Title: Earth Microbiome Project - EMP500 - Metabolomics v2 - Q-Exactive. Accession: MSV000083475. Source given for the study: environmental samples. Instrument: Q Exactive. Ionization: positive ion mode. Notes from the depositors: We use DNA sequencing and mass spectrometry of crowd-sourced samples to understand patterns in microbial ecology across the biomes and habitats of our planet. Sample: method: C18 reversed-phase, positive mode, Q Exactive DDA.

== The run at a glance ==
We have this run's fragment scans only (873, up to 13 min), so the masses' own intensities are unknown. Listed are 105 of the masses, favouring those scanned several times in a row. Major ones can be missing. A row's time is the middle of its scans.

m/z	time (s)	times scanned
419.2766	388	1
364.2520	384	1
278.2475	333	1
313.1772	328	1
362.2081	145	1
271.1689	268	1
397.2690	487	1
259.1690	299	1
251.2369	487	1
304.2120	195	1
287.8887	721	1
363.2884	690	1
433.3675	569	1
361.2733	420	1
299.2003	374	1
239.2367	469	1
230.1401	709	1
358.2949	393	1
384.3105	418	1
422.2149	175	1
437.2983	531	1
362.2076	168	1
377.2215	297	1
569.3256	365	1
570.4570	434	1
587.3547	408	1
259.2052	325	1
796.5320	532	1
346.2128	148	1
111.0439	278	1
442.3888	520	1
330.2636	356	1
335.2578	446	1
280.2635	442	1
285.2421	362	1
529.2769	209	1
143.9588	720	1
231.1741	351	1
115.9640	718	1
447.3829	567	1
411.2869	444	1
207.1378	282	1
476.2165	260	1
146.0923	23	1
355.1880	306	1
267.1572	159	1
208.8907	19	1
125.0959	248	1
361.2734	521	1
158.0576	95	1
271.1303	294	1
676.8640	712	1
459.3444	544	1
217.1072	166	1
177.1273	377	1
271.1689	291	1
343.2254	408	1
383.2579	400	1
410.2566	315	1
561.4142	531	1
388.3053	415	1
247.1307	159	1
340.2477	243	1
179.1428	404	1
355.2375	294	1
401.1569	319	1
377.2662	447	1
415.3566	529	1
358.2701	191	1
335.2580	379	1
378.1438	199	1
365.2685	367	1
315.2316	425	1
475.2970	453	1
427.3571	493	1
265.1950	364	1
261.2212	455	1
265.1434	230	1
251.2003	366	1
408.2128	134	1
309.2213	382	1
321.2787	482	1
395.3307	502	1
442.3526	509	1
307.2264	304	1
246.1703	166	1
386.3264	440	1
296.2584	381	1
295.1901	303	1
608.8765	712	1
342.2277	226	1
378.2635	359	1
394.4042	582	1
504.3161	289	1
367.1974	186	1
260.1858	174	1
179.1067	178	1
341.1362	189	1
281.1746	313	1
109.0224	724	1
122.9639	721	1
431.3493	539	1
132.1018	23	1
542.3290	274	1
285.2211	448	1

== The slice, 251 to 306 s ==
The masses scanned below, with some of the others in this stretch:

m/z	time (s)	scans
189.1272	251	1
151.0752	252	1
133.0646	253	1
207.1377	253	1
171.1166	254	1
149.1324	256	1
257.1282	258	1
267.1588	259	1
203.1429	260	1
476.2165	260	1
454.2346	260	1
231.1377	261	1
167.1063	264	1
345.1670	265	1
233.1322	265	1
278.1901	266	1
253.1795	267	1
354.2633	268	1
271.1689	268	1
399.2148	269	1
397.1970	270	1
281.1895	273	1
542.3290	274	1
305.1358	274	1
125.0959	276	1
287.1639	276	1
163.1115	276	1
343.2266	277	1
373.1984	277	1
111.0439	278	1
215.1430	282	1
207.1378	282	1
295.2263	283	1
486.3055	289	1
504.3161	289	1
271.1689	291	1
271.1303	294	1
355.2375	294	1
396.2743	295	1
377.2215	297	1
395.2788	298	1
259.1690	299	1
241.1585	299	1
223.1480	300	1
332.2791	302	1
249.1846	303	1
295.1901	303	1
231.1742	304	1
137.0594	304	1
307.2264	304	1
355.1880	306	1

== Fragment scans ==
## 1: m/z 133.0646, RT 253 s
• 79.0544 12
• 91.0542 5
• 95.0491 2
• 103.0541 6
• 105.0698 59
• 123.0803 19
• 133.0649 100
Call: Ion formula C9H9O+; adduct and structure open. Estimated probability 1.00. Class: Benzene and substituted derivatives.
Fragment ions:
- 79.0544 C6H7+
- 91.0542 C7H7+
- 103.0541 C8H7+
- 105.0698 C8H9+
- 133.0649 C9H9O+ (precursor)

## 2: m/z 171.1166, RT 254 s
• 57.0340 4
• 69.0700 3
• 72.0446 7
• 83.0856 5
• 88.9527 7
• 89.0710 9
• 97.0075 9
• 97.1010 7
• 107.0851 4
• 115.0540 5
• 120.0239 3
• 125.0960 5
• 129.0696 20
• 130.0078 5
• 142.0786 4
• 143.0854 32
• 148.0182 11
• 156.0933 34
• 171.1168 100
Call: Ion formula C13H15+; adduct and structure open. Estimated probability 0.98.
Fragment ions:
- 69.0700 C5H9+
- 83.0856 C6H11+
- 107.0851 C8H11+
- 115.0540 C9H7+
- 129.0696 C10H9+
- 142.0786 C11H10+•
- 143.0854 C11H11+
- 156.0933 C12H12+•
- 171.1168 C13H15+ (precursor)

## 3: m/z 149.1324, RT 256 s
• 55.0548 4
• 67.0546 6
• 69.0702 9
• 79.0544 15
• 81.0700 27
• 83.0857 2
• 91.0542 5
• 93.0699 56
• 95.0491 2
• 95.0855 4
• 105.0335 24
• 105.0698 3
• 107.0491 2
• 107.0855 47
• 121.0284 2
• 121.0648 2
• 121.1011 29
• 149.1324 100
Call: Ion formula C11H17+; adduct and structure open. Estimated probability 1.00.
Fragment ions:
- 55.0548 C4H7+
- 67.0546 C5H7+
- 69.0702 C5H9+
- 79.0544 C6H7+
- 81.0700 C6H9+
- 91.0542 C7H7+
- 93.0699 C7H9+
- 95.0855 C7H11+
- 105.0698 C8H9+
- 107.0855 C8H11+
- 121.1011 C9H13+
- 149.1324 C11H17+ (precursor)

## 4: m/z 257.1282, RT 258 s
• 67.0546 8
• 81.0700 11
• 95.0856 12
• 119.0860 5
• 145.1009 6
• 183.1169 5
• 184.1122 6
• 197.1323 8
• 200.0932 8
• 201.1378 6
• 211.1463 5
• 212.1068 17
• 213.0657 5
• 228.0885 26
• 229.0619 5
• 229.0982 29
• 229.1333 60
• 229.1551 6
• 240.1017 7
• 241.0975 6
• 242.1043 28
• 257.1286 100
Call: Ion formula C15H17N2O2+; adduct and structure open. Estimated probability 1.00.
Fragment ions:
- 67.0546 C5H7+
- 81.0700 C6H9+
- 95.0856 C7H11+
- 119.0860 C9H11+
- 145.1009 C11H13+
- 183.1169 C14H15+
- 184.1122 C13H14N+
- 201.1378 C13H17N2+
- 212.1068 C14H14NO+
- 213.0657 C12H9N2O2+
- 228.0885 C13H12N2O2+•
- 229.1333 C14H17N2O+
- 240.1017 C15H14NO2+
- 241.0975 C14H13N2O2+
- 242.1043 C14H14N2O2+•
- 257.1286 C15H17N2O2+ (precursor)

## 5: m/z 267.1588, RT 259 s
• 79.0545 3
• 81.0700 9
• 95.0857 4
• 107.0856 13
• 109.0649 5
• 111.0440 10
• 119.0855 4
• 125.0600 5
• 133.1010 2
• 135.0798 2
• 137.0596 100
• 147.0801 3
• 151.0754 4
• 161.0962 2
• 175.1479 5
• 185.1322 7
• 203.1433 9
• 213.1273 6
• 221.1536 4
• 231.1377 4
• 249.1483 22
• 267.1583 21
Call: Ion formula C15H23O4+; adduct and structure open. Estimated probability 1.00.
Fragment ions:
- 81.0700 C6H9+
- 107.0856 C8H11+
- 109.0649 C7H9O+
- 111.0440 C6H7O2+
- 125.0600 C7H9O2+
- 137.0596 C8H9O2+
- 151.0754 C9H11O2+
- 175.1479 C13H19+
- 185.1322 C14H17+
- 203.1433 C14H19O+
- 213.1273 C15H17O+
- 221.1536 C14H21O2+
- 249.1483 C15H21O3+
- 267.1583 C15H23O4+ (precursor)

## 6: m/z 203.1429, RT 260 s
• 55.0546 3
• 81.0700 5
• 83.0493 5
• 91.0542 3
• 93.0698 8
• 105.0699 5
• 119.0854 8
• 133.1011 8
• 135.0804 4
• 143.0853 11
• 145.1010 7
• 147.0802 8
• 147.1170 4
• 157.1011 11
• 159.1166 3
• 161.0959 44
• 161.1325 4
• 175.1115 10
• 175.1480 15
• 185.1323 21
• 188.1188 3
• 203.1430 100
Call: Ion formula C14H19O+; adduct and structure open. Estimated probability 1.00.
Fragment ions:
- 55.0546 C4H7+
- 81.0700 C6H9+
- 83.0493 C5H7O+
- 91.0542 C7H7+
- 93.0698 C7H9+
- 105.0699 C8H9+
- 119.0854 C9H11+
- 133.1011 C10H13+
- 135.0804 C9H11O+
- 143.0853 C11H11+
- 145.1010 C11H13+
- 147.0802 C10H11O+
- 147.1170 C11H15+
- 157.1011 C12H13+
- 159.1166 C12H15+
- 161.0959 C11H13O+
- 161.1325 C12H17+
- 175.1115 C12H15O+
- 175.1480 C13H19+
- 185.1323 C14H17+
- 203.1430 C14H19O+ (precursor)

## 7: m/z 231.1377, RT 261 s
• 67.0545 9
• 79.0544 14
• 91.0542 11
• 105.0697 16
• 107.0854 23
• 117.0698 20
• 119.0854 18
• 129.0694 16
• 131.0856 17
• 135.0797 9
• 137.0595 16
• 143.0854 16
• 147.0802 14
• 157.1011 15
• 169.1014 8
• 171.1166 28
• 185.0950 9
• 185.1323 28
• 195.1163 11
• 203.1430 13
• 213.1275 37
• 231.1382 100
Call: Precursor ion composition C15H19O2+; no structure assigned.
Fragment ions:
- 67.0545 C5H7+
- 79.0544 C6H7+
- 91.0542 C7H7+
- 105.0697 C8H9+
- 107.0854 C8H11+
- 117.0698 C9H9+
- 119.0854 C9H11+
- 129.0694 C10H9+
- 131.0856 C10H11+
- 135.0797 C9H11O+
- 137.0595 C8H9O2+
- 143.0854 C11H11+
- 147.0802 C10H11O+
- 157.1011 C12H13+
- 169.1014 C13H13+
- 171.1166 C13H15+
- 185.0950 C13H13O+
- 185.1323 C14H17+
- 195.1163 C15H15+
- 203.1430 C14H19O+
- 213.1275 C15H17O+
- 231.1382 C15H19O2+ (precursor)

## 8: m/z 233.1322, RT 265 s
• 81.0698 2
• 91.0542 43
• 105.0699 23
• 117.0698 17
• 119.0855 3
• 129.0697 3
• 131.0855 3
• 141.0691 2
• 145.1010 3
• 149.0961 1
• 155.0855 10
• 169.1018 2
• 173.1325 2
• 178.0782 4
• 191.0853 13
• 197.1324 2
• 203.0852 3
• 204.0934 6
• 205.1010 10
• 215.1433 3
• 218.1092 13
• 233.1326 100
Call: Ion formula C18H17+; adduct and structure open. Estimated probability 1.00.
Fragment ions:
- 91.0542 C7H7+
- 105.0699 C8H9+
- 117.0698 C9H9+
- 119.0855 C9H11+
- 129.0697 C10H9+
- 131.0855 C10H11+
- 145.1010 C11H13+
- 155.0855 C12H11+
- 191.0853 C15H11+
- 203.0852 C16H11+
- 204.0934 C16H12+•
- 205.1010 C16H13+
- 218.1092 C17H14+•
- 233.1326 C18H17+ (precursor)

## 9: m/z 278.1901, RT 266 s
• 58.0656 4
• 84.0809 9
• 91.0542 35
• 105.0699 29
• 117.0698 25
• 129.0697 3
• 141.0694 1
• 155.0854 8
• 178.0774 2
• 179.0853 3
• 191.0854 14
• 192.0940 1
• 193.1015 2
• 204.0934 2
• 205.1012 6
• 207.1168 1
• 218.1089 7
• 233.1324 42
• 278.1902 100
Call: Neutral formula C20H23N ([M+H]+); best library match Amitriptyline, SMILES CN(C)CCC=C1c2ccccc2CCc2ccccc21. A positional isomer or stereoisomer could give the same spectrum.
Fragment ions:
- 58.0656 C3H8N+ dimethyliminium
- 84.0809 C5H10N+
- 91.0542 C7H7+ benzyl/tropylium
- 105.0699 C8H9+
- 117.0698 C9H9+
- 129.0697 C10H9+
- 141.0694 C11H9+
- 155.0854 C12H11+
- 179.0853 C14H11+
- 191.0854 C15H11+
- 193.1015 C15H13+
- 205.1012 C16H13+ (*C=C1c2ccccc2CCc2ccccc21)
- 207.1168 C16H15+ (*C=C1c2ccccc2CCc2ccccc21)
- 218.1089 C17H14+•
- 233.1324 C18H17+
- 278.1902 C20H24N+ (precursor)

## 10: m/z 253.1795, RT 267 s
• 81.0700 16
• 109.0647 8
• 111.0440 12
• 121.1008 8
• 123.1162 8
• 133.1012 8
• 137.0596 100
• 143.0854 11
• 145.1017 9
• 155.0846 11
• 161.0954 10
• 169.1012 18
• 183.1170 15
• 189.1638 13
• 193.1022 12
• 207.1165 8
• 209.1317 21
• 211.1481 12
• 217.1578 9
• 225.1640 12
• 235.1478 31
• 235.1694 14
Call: Ion formula C15H25O3+; adduct and structure open. Estimated probability 0.99.
Fragment ions:
- 81.0700 C6H9+
- 109.0647 C7H9O+
- 111.0440 C6H7O2+
- 121.1008 C9H13+
- 123.1162 C9H15+
- 133.1012 C10H13+
- 137.0596 C8H9O2+
- 155.0846 C12H11+
- 169.1012 C13H13+
- 183.1170 C14H15+
- 189.1638 C14H21+
- 217.1578 C15H21O+
- 235.1694 C15H23O2+

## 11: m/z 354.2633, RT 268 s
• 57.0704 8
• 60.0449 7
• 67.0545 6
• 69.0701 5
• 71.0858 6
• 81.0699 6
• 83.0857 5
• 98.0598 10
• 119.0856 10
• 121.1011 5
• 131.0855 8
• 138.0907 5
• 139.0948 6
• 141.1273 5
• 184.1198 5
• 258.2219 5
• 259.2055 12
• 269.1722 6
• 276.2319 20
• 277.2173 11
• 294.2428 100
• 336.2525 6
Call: Ion formula C20H36NO4+; adduct and structure open. Estimated probability 1.00.
Fragment ions:
- 57.0704 C4H9+
- 60.0449 C2H6NO+
- 67.0545 C5H7+
- 69.0701 C5H9+
- 71.0858 C5H11+
- 81.0699 C6H9+
- 83.0857 C6H11+
- 98.0598 C5H8NO+
- 119.0856 C9H11+
- 121.1011 C9H13+
- 131.0855 C10H11+
- 138.0907 C8H12NO+
- 141.1273 C9H17O+
- 258.2219 C18H28N+
- 259.2055 C18H27O+
- 276.2319 C18H30NO+
- 294.2428 C18H32NO2+
- 336.2525 C20H34NO3+

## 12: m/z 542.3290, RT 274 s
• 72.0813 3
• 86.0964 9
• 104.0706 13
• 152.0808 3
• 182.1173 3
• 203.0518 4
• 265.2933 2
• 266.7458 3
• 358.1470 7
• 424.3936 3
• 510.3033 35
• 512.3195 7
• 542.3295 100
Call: Best ion formula, uncertain: C26H49NNaO9+. Another ion of the same compound would help confirm this. Estimated probability 0.71.
Fragment ions:
- 72.0813 C4H10N+
- 86.0964 C5H12N+
- 104.0706 C4H10NO2+
- 182.1173 C10H16NO2+
- 203.0518 C6H12NaO6+
- 358.1470 C14H25NNaO8+
- 510.3033 C25H45NNaO8+
- 512.3195 C25H47NNaO8+
- 542.3295 C26H49NNaO9+ (precursor)

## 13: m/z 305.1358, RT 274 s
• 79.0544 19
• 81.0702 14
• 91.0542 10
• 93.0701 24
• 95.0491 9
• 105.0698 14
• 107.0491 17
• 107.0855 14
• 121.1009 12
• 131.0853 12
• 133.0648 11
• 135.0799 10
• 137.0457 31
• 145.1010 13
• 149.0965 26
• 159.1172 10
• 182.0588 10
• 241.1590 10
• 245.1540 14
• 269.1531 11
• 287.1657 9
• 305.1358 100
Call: Best ion formula, uncertain: C15H22NaO5+. Estimated probability 0.84.
Fragment ions:
- 79.0544 C6H7+
- 81.0702 C6H9+
- 91.0542 C7H7+
- 93.0701 C7H9+
- 95.0491 C6H7O+
- 105.0698 C8H9+
- 107.0491 C7H7O+
- 107.0855 C8H11+
- 121.1009 C9H13+
- 131.0853 C10H11+
- 133.0648 C9H9O+
- 135.0799 C9H11O+
- 145.1010 C11H13+
- 149.0965 C10H13O+
- 159.1172 C12H15+
- 305.1358 C15H22NaO5+ (precursor)

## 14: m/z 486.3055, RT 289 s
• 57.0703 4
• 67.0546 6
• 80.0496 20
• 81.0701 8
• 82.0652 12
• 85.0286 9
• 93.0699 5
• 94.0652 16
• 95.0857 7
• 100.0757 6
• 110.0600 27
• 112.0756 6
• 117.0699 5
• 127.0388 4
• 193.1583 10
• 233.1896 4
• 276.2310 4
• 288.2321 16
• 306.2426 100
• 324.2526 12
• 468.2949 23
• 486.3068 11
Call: Ion formula C25H44NO8+; adduct and structure open. Estimated probability 0.98.
Fragment ions:
- 67.0546 C5H7+
- 80.0496 C5H6N+
- 81.0701 C6H9+
- 82.0652 C5H8N+
- 85.0286 C4H5O2+
- 93.0699 C7H9+
- 94.0652 C6H8N+
- 95.0857 C7H11+
- 100.0757 C5H10NO+
- 110.0600 C6H8NO+
- 112.0756 C6H10NO+
- 117.0699 C9H9+
- 127.0388 C6H7O3+
- 193.1583 C13H21O+
- 233.1896 C16H25O+
- 288.2321 C19H30NO+
- 306.2426 C19H32NO2+
- 324.2526 C19H34NO3+
- 468.2949 C25H42NO7+
- 486.3068 C25H44NO8+ (precursor)

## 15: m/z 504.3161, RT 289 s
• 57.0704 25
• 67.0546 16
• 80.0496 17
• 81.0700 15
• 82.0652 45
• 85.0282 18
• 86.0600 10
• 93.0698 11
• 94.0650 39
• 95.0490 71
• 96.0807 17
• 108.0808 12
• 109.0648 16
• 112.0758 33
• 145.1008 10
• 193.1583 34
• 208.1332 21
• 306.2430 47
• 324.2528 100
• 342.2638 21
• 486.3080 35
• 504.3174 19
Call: Ion formula C25H46NO9+; adduct and structure open. Estimated probability 0.99.
Fragment ions:
- 57.0704 C4H9+
- 67.0546 C5H7+
- 80.0496 C5H6N+
- 81.0700 C6H9+
- 82.0652 C5H8N+
- 85.0282 C4H5O2+
- 86.0600 C4H8NO+
- 93.0698 C7H9+
- 94.0650 C6H8N+
- 95.0490 C6H7O+
- 96.0807 C6H10N+
- 108.0808 C7H10N+
- 109.0648 C7H9O+
- 112.0758 C6H10NO+
- 145.1008 C11H13+
- 193.1583 C13H21O+
- 208.1332 C12H18NO2+
- 306.2430 C19H32NO2+
- 324.2528 C19H34NO3+
- 342.2638 C19H36NO4+
- 504.3174 C25H46NO9+ (precursor)

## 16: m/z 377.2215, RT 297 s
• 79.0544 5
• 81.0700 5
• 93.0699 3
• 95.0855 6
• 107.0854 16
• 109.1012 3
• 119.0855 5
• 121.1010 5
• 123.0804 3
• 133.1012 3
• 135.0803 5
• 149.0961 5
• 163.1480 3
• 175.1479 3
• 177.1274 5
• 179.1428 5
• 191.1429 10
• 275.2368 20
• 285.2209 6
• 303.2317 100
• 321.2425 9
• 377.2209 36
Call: Fragments with one fitting formula: 149.0961 C10H13O+, 135.0803 C9H11O+, 119.0855 C9H11+, 107.0854 C8H11+, 95.0855 C7H11+. No formula scored well. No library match.

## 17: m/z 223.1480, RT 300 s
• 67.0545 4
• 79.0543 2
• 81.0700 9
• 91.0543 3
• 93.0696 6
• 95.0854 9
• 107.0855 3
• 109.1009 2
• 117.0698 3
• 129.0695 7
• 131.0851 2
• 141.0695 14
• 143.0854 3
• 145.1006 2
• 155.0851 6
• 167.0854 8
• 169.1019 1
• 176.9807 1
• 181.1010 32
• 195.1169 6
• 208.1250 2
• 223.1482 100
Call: Ion formula C17H19+; adduct and structure open. Estimated probability 0.99.
Fragment ions:
- 67.0545 C5H7+
- 79.0543 C6H7+
- 81.0700 C6H9+
- 91.0543 C7H7+
- 93.0696 C7H9+
- 95.0854 C7H11+
- 107.0855 C8H11+
- 109.1009 C8H13+
- 117.0698 C9H9+
- 129.0695 C10H9+
- 131.0851 C10H11+
- 141.0695 C11H9+
- 143.0854 C11H11+
- 145.1006 C11H13+
- 155.0851 C12H11+
- 167.0854 C13H11+
- 169.1019 C13H13+
- 181.1010 C14H13+
- 195.1169 C15H15+
- 223.1482 C17H19+ (precursor)

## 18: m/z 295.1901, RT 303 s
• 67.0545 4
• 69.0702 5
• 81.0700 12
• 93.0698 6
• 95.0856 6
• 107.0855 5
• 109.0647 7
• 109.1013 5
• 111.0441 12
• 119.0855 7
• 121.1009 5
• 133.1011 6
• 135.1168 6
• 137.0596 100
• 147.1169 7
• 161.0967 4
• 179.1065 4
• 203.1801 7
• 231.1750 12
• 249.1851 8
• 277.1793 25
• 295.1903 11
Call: Ion formula C17H27O4+; adduct and structure open. Estimated probability 0.99.
Fragment ions:
- 67.0545 C5H7+
- 69.0702 C5H9+
- 81.0700 C6H9+
- 93.0698 C7H9+
- 95.0856 C7H11+
- 107.0855 C8H11+
- 109.0647 C7H9O+
- 109.1013 C8H13+
- 111.0441 C6H7O2+
- 119.0855 C9H11+
- 121.1009 C9H13+
- 133.1011 C10H13+
- 135.1168 C10H15+
- 137.0596 C8H9O2+
- 147.1169 C11H15+
- 179.1065 C11H15O2+
- 203.1801 C15H23+
- 231.1750 C16H23O+
- 249.1851 C16H25O2+
- 277.1793 C17H25O3+
- 295.1903 C17H27O4+ (precursor)

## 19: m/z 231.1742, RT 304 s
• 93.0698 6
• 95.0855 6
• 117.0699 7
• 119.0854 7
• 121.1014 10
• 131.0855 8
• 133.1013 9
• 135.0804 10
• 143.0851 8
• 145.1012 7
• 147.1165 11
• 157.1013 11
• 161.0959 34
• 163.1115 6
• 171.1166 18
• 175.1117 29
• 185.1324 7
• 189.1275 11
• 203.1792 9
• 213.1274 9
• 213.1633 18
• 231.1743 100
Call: Ion formula C16H23O+; adduct and structure open. Estimated probability 1.00.
Fragment ions:
- 93.0698 C7H9+
- 95.0855 C7H11+
- 117.0699 C9H9+
- 119.0854 C9H11+
- 121.1014 C9H13+
- 131.0855 C10H11+
- 133.1013 C10H13+
- 135.0804 C9H11O+
- 143.0851 C11H11+
- 145.1012 C11H13+
- 147.1165 C11H15+
- 157.1013 C12H13+
- 161.0959 C11H13O+
- 163.1115 C11H15O+
- 171.1166 C13H15+
- 175.1117 C12H15O+
- 185.1324 C14H17+
- 189.1275 C13H17O+
- 203.1792 C15H23+
- 213.1633 C16H21+
- 231.1743 C16H23O+ (precursor)

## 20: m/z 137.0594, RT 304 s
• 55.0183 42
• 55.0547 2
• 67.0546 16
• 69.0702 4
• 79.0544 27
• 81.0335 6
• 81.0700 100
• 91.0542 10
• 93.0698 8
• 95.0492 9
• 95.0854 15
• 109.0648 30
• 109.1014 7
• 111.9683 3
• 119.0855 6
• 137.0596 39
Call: Ion formula C8H9O2+; adduct and structure open. Estimated probability 1.00.
Fragment ions:
- 55.0183 C3H3O+
- 67.0546 C5H7+
- 79.0544 C6H7+
- 81.0335 C5H5O+
- 81.0700 C6H9+
- 91.0542 C7H7+
- 93.0698 C7H9+
- 95.0492 C6H7O+
- 109.0648 C7H9O+
- 137.0596 C8H9O2+ (precursor)

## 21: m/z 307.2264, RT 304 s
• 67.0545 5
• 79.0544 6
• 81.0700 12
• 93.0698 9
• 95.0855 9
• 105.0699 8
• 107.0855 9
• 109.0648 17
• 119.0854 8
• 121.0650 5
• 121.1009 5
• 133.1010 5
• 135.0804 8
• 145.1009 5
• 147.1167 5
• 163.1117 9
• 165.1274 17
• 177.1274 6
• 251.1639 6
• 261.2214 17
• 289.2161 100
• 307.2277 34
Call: Ion formula C19H31O3+; adduct and structure open. Estimated probability 1.00.
Fragment ions:
- 67.0545 C5H7+
- 79.0544 C6H7+
- 81.0700 C6H9+
- 93.0698 C7H9+
- 95.0855 C7H11+
- 105.0699 C8H9+
- 107.0855 C8H11+
- 109.0648 C7H9O+
- 119.0854 C9H11+
- 121.0650 C8H9O+
- 121.1009 C9H13+
- 133.1010 C10H13+
- 135.0804 C9H11O+
- 145.1009 C11H13+
- 147.1167 C11H15+
- 163.1117 C11H15O+
- 165.1274 C11H17O+
- 177.1274 C12H17O+
- 251.1639 C15H23O3+
- 261.2214 C18H29O+
- 289.2161 C19H29O2+
- 307.2277 C19H31O3+ (precursor)
Structure candidates for C19H30O3 [M+H]+, most likely first:
- 9-(3-methyl-5-pentylfuran-2-yl)non-8-enoic acid, CCCCCc1cc(C)c(C=CCCCCCCC(=O)O)o1, p=0.17
- none of these, p=0.83

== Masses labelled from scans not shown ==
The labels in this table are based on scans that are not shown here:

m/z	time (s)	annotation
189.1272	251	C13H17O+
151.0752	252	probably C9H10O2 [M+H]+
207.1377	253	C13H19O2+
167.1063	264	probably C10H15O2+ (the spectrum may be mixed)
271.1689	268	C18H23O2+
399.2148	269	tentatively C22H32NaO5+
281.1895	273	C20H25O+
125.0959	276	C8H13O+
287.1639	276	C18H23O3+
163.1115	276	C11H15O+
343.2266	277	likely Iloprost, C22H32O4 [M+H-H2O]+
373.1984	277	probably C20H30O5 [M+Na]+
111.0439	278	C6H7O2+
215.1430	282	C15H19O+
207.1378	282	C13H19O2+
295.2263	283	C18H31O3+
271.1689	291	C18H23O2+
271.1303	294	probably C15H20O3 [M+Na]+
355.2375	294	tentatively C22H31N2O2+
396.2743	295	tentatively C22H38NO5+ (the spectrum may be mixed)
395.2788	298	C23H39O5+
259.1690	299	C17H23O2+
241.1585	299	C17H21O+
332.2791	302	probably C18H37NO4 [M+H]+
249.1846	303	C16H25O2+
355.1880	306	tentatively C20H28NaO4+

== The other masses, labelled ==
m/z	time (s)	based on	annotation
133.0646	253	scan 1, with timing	probably [M+H-H2O]+ of the molecule that gives 151.0752 (C9H10O2)
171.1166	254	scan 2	C13H15+
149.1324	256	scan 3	C11H17+
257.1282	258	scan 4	C15H17N2O2+
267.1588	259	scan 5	C15H23O4+
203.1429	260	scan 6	C14H19O+
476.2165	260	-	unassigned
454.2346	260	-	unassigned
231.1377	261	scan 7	C15H19O2+
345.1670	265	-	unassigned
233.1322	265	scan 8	C18H17+
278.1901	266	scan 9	putatively Amitriptyline, C20H23N [M+H]+
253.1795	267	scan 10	C15H25O3+
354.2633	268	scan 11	C20H36NO4+
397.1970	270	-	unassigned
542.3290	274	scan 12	tentatively C26H49NNaO9+
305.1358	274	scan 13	tentatively C15H22NaO5+
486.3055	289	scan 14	C25H44NO8+
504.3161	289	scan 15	C25H46NO9+
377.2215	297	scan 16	unassigned
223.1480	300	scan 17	C17H19+
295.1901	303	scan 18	C17H27O4+
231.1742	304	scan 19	C16H23O+
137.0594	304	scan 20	C8H9O2+
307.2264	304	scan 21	C19H31O3+

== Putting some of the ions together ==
- At 252 s, 2 masses probably come from one molecule, C9H10O2: 151.0752 [M+H]+ and 133.0646 [M+H-H2O]+.